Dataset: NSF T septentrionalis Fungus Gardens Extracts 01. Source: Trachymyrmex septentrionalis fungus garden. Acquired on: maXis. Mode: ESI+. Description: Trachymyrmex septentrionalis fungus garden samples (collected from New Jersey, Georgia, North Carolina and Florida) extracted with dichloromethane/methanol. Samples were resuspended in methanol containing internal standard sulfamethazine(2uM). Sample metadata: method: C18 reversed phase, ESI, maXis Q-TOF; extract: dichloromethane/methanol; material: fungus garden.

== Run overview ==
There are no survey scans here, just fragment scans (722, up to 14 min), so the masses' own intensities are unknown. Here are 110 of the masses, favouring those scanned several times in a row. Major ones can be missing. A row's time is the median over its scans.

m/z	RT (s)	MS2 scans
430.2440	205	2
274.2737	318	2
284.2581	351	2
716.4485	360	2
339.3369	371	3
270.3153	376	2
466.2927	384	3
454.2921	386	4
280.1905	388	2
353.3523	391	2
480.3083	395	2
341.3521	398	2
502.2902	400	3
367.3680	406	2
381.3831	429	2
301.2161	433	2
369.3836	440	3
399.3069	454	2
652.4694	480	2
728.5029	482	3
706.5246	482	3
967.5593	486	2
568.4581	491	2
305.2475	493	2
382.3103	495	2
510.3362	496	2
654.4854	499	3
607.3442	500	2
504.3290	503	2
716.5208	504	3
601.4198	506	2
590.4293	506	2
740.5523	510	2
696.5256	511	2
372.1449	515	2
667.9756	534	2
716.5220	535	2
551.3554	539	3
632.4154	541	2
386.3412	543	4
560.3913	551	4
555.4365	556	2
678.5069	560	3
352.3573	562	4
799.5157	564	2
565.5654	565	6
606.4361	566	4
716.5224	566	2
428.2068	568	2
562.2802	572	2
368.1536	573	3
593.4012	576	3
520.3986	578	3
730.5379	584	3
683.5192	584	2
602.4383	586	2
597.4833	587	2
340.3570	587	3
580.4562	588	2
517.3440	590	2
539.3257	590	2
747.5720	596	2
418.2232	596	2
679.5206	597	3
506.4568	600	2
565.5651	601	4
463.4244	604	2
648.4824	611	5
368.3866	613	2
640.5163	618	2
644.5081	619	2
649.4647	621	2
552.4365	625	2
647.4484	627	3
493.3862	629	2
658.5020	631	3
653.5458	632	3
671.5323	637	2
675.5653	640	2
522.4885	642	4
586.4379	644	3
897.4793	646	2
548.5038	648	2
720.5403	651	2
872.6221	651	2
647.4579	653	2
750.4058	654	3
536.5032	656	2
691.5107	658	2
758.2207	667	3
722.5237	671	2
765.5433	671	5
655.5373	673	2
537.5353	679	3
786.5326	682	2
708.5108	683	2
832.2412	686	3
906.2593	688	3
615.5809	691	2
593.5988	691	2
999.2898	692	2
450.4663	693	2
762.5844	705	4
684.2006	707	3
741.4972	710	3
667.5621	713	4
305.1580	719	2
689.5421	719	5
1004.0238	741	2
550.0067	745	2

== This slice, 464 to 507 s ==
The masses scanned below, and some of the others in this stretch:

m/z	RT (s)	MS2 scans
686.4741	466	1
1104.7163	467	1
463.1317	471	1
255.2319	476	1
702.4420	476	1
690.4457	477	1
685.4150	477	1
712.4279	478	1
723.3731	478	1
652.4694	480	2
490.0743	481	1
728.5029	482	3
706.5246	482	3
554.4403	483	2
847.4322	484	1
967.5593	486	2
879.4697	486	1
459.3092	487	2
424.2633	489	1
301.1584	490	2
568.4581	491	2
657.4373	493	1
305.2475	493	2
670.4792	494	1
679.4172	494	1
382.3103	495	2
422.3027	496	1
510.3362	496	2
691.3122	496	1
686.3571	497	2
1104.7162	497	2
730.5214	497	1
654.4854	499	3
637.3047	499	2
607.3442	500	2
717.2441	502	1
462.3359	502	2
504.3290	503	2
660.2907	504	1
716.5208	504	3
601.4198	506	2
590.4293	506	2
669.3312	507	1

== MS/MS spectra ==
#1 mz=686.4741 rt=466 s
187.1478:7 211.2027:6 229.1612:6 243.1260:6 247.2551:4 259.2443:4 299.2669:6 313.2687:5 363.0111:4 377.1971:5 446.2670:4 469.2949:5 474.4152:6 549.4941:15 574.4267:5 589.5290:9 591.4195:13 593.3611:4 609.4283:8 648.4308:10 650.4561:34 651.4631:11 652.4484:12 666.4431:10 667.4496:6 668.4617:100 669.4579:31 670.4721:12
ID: Tentative composition C35H70NNaO8P+. Another ion of the same compound would help confirm this.

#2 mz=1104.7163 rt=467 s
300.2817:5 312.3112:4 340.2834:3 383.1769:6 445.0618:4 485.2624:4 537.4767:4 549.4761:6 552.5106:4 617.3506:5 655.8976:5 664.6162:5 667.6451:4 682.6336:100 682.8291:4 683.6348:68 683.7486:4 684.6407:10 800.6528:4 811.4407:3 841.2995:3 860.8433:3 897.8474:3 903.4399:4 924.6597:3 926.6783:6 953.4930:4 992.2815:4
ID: C54H107NO19P+; most likely C54H106NO19P as [M+H]+. No structure assigned. Confidence 0.74.
Ranked candidates for C54H106NO19P [M+H]+:
- MIPC-D (C24), CCCCCCCCCCCCCCCCCCCCCC(O)C(O)C(=O)NC(COP(=O)(O)OC1C(O)C(O)C(O)C(O)C1OC1OC(CO)C(O)C(O)C1O)C(O)C(O)CCCCCCCCCCCCCC 0.38
- not listed 0.62
Peak assignments:
- 383.1769 C23H28O3P+
- 682.6336 C42H84NO5+
- 800.6528 C46H91NO7P+
- 926.6783 C48H96NO15+ (C6H11O4P lost)

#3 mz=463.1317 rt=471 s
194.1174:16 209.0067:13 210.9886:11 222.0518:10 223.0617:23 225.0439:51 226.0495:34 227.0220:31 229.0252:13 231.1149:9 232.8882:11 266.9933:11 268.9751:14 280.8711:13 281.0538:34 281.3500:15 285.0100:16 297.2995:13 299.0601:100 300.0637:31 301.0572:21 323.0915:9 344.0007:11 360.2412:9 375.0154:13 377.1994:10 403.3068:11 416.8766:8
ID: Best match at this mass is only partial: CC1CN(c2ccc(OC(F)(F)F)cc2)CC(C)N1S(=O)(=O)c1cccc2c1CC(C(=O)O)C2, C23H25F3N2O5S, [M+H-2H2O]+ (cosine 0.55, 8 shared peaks).

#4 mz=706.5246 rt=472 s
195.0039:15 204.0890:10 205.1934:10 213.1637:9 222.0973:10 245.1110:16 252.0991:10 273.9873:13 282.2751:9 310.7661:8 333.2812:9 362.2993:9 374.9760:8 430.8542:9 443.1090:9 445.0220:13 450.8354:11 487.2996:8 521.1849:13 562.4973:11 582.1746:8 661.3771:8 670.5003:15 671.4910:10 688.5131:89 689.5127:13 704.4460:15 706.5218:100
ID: Tentative composition C41H72NO8+.

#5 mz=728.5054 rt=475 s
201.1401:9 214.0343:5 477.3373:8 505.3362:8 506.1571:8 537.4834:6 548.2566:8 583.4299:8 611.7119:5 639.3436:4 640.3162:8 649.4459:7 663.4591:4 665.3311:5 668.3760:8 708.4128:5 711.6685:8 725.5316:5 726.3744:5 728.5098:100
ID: Tentative composition C41H71NNaO8+. Another ion of the same compound would help confirm this.

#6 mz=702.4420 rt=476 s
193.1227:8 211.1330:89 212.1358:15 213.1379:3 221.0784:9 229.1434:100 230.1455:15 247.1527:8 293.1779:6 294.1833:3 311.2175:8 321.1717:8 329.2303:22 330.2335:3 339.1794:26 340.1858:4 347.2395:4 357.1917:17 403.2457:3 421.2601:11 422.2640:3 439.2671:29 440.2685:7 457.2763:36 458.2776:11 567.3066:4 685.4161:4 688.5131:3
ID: C36H64NO12+; most likely C36H60O12 as [M+NH4]+. No structure assigned. Confidence 0.86.
Peak assignments:
- 193.1227 C12H17O2+
- 211.1330 C12H19O3+
- 229.1434 C12H21O4+
- 247.1527 C12H23O5+
- 339.1794 C18H27O6+
- 357.1917 C18H29O7+
- 421.2601 C24H37O6+
- 439.2671 C24H39O7+

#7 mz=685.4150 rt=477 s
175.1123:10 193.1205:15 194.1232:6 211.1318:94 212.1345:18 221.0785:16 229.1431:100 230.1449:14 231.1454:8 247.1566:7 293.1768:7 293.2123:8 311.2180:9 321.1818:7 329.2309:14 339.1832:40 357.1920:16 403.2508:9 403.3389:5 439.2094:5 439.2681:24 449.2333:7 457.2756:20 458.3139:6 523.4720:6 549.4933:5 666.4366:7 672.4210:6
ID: Appears at about the same time as scan 6, and the two masses fit one molecule, C36H60O12, as [M+NH4]+ there and [M+H]+ here. That would make the ion C36H61O12+.
Peak assignments:
- 175.1123 C12H15O+
- 211.1318 C12H19O3+
- 229.1431 C12H21O4+
- 329.2309 C18H33O5+
- 357.1920 C18H29O7+
- 439.2681 C24H39O7+

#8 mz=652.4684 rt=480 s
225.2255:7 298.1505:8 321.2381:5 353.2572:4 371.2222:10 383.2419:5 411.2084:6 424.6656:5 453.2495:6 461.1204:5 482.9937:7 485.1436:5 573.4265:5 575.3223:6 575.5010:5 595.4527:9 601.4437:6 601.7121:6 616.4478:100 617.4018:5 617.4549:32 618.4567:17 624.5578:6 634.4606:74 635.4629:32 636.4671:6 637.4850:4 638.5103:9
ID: Tentative composition C39H62N3O5+. Confidence 0.57.
Peak assignments:
- 321.2381 C15H33N2O5+
- 353.2572 C23H33N2O+
- 371.2222 C23H31O4+
- 573.4265 C34H57N2O5+ (C5H5N lost)
- 616.4478 C39H58N3O3+ (2 H2O lost)
- 617.4549 C39H59N3O3+•

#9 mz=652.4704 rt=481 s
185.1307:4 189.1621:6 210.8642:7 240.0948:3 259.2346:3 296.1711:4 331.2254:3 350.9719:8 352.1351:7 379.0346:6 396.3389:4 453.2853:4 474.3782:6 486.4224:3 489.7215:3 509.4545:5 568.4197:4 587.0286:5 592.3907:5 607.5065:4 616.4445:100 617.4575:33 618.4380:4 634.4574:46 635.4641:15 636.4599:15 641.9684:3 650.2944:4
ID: Tentative composition C39H62N3O5+. A better scan would help confirm this. Confidence 0.76.
Peak assignments:
- 616.4445 C39H58N3O3+ (2 H2O lost)
- 617.4575 C39H59N3O3+•
- 634.4574 C39H60N3O4+ (H2O lost)
- 635.4641 C39H61N3O4+•

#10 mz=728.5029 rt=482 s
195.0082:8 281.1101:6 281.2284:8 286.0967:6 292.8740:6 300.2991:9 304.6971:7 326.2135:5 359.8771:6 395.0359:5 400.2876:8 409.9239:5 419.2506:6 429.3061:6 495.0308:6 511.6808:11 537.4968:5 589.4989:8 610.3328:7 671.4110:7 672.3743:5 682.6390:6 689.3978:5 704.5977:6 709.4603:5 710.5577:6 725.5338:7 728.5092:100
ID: Tentative composition C41H71NNaO8+. Another ion of the same compound would help confirm this.

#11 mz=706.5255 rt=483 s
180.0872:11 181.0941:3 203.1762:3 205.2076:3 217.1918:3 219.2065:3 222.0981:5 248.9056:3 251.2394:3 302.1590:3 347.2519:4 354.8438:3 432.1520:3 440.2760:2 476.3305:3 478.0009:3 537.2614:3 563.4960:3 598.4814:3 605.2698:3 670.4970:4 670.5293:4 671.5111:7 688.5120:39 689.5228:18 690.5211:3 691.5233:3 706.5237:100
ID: Tentative composition C41H72NO8+. Confidence 0.81.
Peak assignments:
- 180.0872 C6H14NO5+
- 222.0981 C8H16NO6+
- 302.1590 C14H24NO6+
- 598.4814 C38H64NO4+ (C3H8O4 lost)
- 671.5111 C41H69NO6+•
- 688.5120 C41H70NO7+ (H2O lost)
- 689.5228 C41H71NO7+•
- 706.5237 C41H72NO8+ (precursor)

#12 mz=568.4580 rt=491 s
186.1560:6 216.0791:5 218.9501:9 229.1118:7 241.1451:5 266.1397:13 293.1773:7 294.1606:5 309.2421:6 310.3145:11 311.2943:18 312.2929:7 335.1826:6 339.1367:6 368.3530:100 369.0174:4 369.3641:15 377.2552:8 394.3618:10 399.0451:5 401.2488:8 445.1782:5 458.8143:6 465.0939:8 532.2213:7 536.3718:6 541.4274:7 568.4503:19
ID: Tentative composition C33H62NO6+. A better scan would help confirm this. Confidence 0.77.
Peak assignments:
- 266.1397 C14H20NO4+
- 309.2421 C19H33O3+
- 311.2943 C20H39O2+
- 368.3530 C23H46NO2+
- 568.4503 C33H62NO6+ (precursor)

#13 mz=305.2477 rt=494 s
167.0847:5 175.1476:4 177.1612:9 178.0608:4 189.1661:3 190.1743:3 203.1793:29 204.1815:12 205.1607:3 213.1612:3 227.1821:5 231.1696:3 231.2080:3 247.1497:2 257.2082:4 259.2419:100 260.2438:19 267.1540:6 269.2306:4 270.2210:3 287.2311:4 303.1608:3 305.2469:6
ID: C20H33O2+; most likely C20H32O2 as [M+H]+. No structure assigned. A better scan would help confirm this. Confidence 0.81.
Ranked candidates for C20H32O2 [M+H]+:
- 8(14)-Abietenic acid, CC(C)C1C=C2CCC3C(C)(C(=O)O)CCCC3(C)C2CC1 0.13
- Dihydroisopimaric acid, CCC1(C)CCC2C(=CCC3C(C)(C(=O)O)CCCC23C)C1 0.08
- 8-Abietenic acid, CC(C)C1CCC2=C(CCC3C(C)(C(=O)O)CCCC23C)C1 0.04
- not listed 0.75
Peak assignments:
- 175.1476 C13H19+ (C7H14O2 lost)
- 203.1793 C15H23+ (C5H10O2 lost)
- 259.2419 C19H31+ (CH2O2 lost)
- 305.2469 C20H33O2+ (precursor)

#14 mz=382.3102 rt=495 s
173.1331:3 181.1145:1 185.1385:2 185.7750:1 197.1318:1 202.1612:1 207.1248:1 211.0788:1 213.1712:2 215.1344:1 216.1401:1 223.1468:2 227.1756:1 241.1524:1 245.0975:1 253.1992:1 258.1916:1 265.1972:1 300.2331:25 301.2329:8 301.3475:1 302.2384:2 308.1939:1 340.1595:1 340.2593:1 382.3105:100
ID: Tentative composition C26H40NO+. A better scan would help confirm this. Confidence 0.72.
Ranked candidates for C26H39NO [M+H]+:
- C=C1CC23CCC4C(C)(C(=O)NC5CCCCC5)CCCC4(C)C2=CCC1C3 0.12
- not listed 0.88
Peak assignments:
- 173.1331 C13H17+
- 300.2331 C20H30NO+ (C6H10 lost)
- 382.3105 C26H40NO+ (precursor)

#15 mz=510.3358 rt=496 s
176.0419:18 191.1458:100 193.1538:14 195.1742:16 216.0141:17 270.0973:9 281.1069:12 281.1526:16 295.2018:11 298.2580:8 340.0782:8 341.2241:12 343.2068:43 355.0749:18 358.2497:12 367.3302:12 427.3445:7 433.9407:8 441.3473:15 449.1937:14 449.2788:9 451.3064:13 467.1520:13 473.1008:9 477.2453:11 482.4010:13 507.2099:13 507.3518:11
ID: Tentative composition C35H44NO2+. A better scan would help confirm this. Much of the strong signal is not assigned to this ion.

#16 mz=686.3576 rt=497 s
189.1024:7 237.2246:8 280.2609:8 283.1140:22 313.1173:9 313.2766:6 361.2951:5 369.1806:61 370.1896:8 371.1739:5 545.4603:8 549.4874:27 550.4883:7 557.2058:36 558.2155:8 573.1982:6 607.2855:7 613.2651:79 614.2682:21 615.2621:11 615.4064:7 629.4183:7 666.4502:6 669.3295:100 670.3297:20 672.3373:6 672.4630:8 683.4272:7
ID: C34H58NO9P2+; most likely C34H54O9P2 as [M+NH4]+. No structure assigned. A better scan would help confirm this. Confidence 0.74.
Peak assignments:
- 361.2951 C20H41O5+
- 369.1806 C19H30O5P+
- 370.1896 C15H34NO5P2+
- 371.1739 C15H33O6P2+
- 557.2058 C26H39O9P2+ (C8H19N lost)
- 669.3295 C34H55O9P2+ (NH3 lost)

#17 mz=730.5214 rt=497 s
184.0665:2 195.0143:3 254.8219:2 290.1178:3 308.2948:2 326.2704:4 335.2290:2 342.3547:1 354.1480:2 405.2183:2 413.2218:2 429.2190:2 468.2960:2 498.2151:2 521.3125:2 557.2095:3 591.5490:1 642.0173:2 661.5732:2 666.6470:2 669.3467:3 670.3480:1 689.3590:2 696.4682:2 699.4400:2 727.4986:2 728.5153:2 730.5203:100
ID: Tentative composition C41H73NNaO8+. Another ion of the same compound would help confirm this.

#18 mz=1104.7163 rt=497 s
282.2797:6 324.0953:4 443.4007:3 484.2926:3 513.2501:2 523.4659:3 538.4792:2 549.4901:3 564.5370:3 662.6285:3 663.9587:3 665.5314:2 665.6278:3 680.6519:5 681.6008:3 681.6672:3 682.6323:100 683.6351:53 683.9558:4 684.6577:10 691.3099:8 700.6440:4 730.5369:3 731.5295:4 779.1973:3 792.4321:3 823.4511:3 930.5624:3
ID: Tentative composition C54H107NO19P+. A better scan would help confirm this. Confidence 0.72.
Ranked candidates for C54H106NO19P [M+H]+:
- MIPC-D (C24), CCCCCCCCCCCCCCCCCCCCCC(O)C(O)C(=O)NC(COP(=O)(O)OC1C(O)C(O)C(O)C(O)C1OC1OC(CO)C(O)C(O)C1O)C(O)C(O)CCCCCCCCCCCCCC 0.24
- not listed 0.76
Peak assignments:
- 282.2797 C18H36NO+
- 680.6519 C43H86NO4+
- 682.6323 C42H84NO5+
- 700.6440 C42H86NO6+

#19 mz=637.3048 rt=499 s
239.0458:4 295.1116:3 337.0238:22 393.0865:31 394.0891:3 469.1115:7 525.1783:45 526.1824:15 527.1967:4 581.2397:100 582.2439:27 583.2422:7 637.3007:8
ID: Tentative composition C33H51O8P2+. Confidence 0.58.
Ranked candidates for C33H50O8P2 [M+H]+:
- CC(C)(C)c1ccc(OP2(=O)OCC3(CO2)COP(=O)(Oc2ccc(C(C)(C)C)cc2C(C)(C)C)OC3)c(C(C)(C)C)c1 0.47
- not listed 0.53
Peak assignments:
- 337.0238 C11H15O8P2+
- 393.0865 C15H23O8P2+
- 525.1783 C25H35O8P2+ (C8H16 lost)
- 581.2397 C29H43O8P2+ (C4H8 lost)
- 637.3007 C33H51O8P2+ (precursor)

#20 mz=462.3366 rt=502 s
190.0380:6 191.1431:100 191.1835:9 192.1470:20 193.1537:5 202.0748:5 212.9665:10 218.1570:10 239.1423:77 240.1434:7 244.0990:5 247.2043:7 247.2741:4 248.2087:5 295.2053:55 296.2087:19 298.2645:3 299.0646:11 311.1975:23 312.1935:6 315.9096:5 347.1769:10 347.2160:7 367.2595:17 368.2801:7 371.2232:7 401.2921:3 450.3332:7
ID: C31H44NO2+; most likely C31H40O2 as [M+NH4]+. No structure assigned. A better scan would help confirm this. Confidence 0.76.
Peak assignments:
- 191.1431 C13H19O+
- 239.1423 C17H19O+
- 247.2043 C17H27O+
- 295.2053 C21H27O+ (C10H17NO lost)

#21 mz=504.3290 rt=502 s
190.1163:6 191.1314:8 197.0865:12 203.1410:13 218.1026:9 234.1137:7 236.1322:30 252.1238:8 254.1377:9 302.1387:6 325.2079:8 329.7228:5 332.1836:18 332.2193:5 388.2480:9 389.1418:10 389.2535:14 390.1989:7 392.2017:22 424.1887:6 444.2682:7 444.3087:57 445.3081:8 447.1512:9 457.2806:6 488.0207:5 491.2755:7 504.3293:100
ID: The ion is C27H47NNaO6+. A better scan would help confirm this.

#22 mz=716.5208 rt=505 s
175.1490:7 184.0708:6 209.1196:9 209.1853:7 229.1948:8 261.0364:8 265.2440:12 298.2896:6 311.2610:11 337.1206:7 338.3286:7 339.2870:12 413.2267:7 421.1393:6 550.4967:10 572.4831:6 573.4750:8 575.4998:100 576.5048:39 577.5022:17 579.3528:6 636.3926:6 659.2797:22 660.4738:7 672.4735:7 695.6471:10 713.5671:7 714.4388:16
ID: The ion is C39H75NO8P+.

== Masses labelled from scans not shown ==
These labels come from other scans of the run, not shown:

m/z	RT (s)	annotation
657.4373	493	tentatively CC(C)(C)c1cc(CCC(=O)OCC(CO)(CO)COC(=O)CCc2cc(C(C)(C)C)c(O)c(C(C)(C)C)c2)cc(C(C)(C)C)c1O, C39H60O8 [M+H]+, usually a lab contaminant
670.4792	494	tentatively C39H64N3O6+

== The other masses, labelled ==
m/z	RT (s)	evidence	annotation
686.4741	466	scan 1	tentatively C35H70NNaO8P+
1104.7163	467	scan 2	probably C54H106NO19P [M+H]+
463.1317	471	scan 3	no label
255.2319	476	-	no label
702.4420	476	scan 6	probably C36H60O12 [M+NH4]+
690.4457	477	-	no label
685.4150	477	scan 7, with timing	probably [M+H]+ of the molecule that gives 702.4420 (C36H60O12)
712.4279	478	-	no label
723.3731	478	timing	probably [M+K]+ of the molecule that gives 702.4420 (C36H60O12)
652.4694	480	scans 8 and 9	tentatively C39H62N3O5+
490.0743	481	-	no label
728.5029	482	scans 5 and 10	tentatively C41H71NNaO8+
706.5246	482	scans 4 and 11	tentatively C41H72NO8+
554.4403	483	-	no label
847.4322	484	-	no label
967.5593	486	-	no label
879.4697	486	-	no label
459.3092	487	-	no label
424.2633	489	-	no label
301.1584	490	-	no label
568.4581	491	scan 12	tentatively C33H62NO6+
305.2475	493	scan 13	probably C20H32O2 [M+H]+
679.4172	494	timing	probably [M+Na]+ of the molecule that gives 657.4373 (C39H60O8), usually a lab contaminant
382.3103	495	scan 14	tentatively C26H40NO+
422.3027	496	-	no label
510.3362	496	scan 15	tentatively C35H44NO2+ (the spectrum may be mixed)
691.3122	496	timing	probably [M+Na]+ of the molecule that gives 686.3571 (C34H54O9P2)
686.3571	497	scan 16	probably C34H54O9P2 [M+NH4]+
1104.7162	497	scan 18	tentatively C54H107NO19P+
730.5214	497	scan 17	tentatively C41H73NNaO8+
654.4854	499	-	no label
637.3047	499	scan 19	tentatively C33H51O8P2+
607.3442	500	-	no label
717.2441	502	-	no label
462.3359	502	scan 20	probably C31H40O2 [M+NH4]+
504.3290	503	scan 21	probably C27H47NNaO6+
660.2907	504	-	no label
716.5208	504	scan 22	probably C39H75NO8P+
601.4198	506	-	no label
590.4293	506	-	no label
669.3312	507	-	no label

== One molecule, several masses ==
- At 476 s, 3 masses probably come from one molecule, C36H60O12: 702.4420 [M+NH4]+, 685.4150 [M+H]+ and 723.3731 [M+K]+.
- At 493 s, 2 masses probably come from one molecule, tentatively CC(C)(C)c1cc(CCC(=O)OCC(CO)(CO)COC(=O)CCc2cc(C(C)(C)C)c(O)c(C(C)(C)C)c2)cc(C(C)(C)C)c1O (C39H60O8), usually a lab contaminant: 657.4373 [M+H]+ and 679.4172 [M+Na]+.
- At 497 s, 2 masses probably come from one molecule, C34H54O9P2: 686.3571 [M+NH4]+ and 691.3122 [M+Na]+.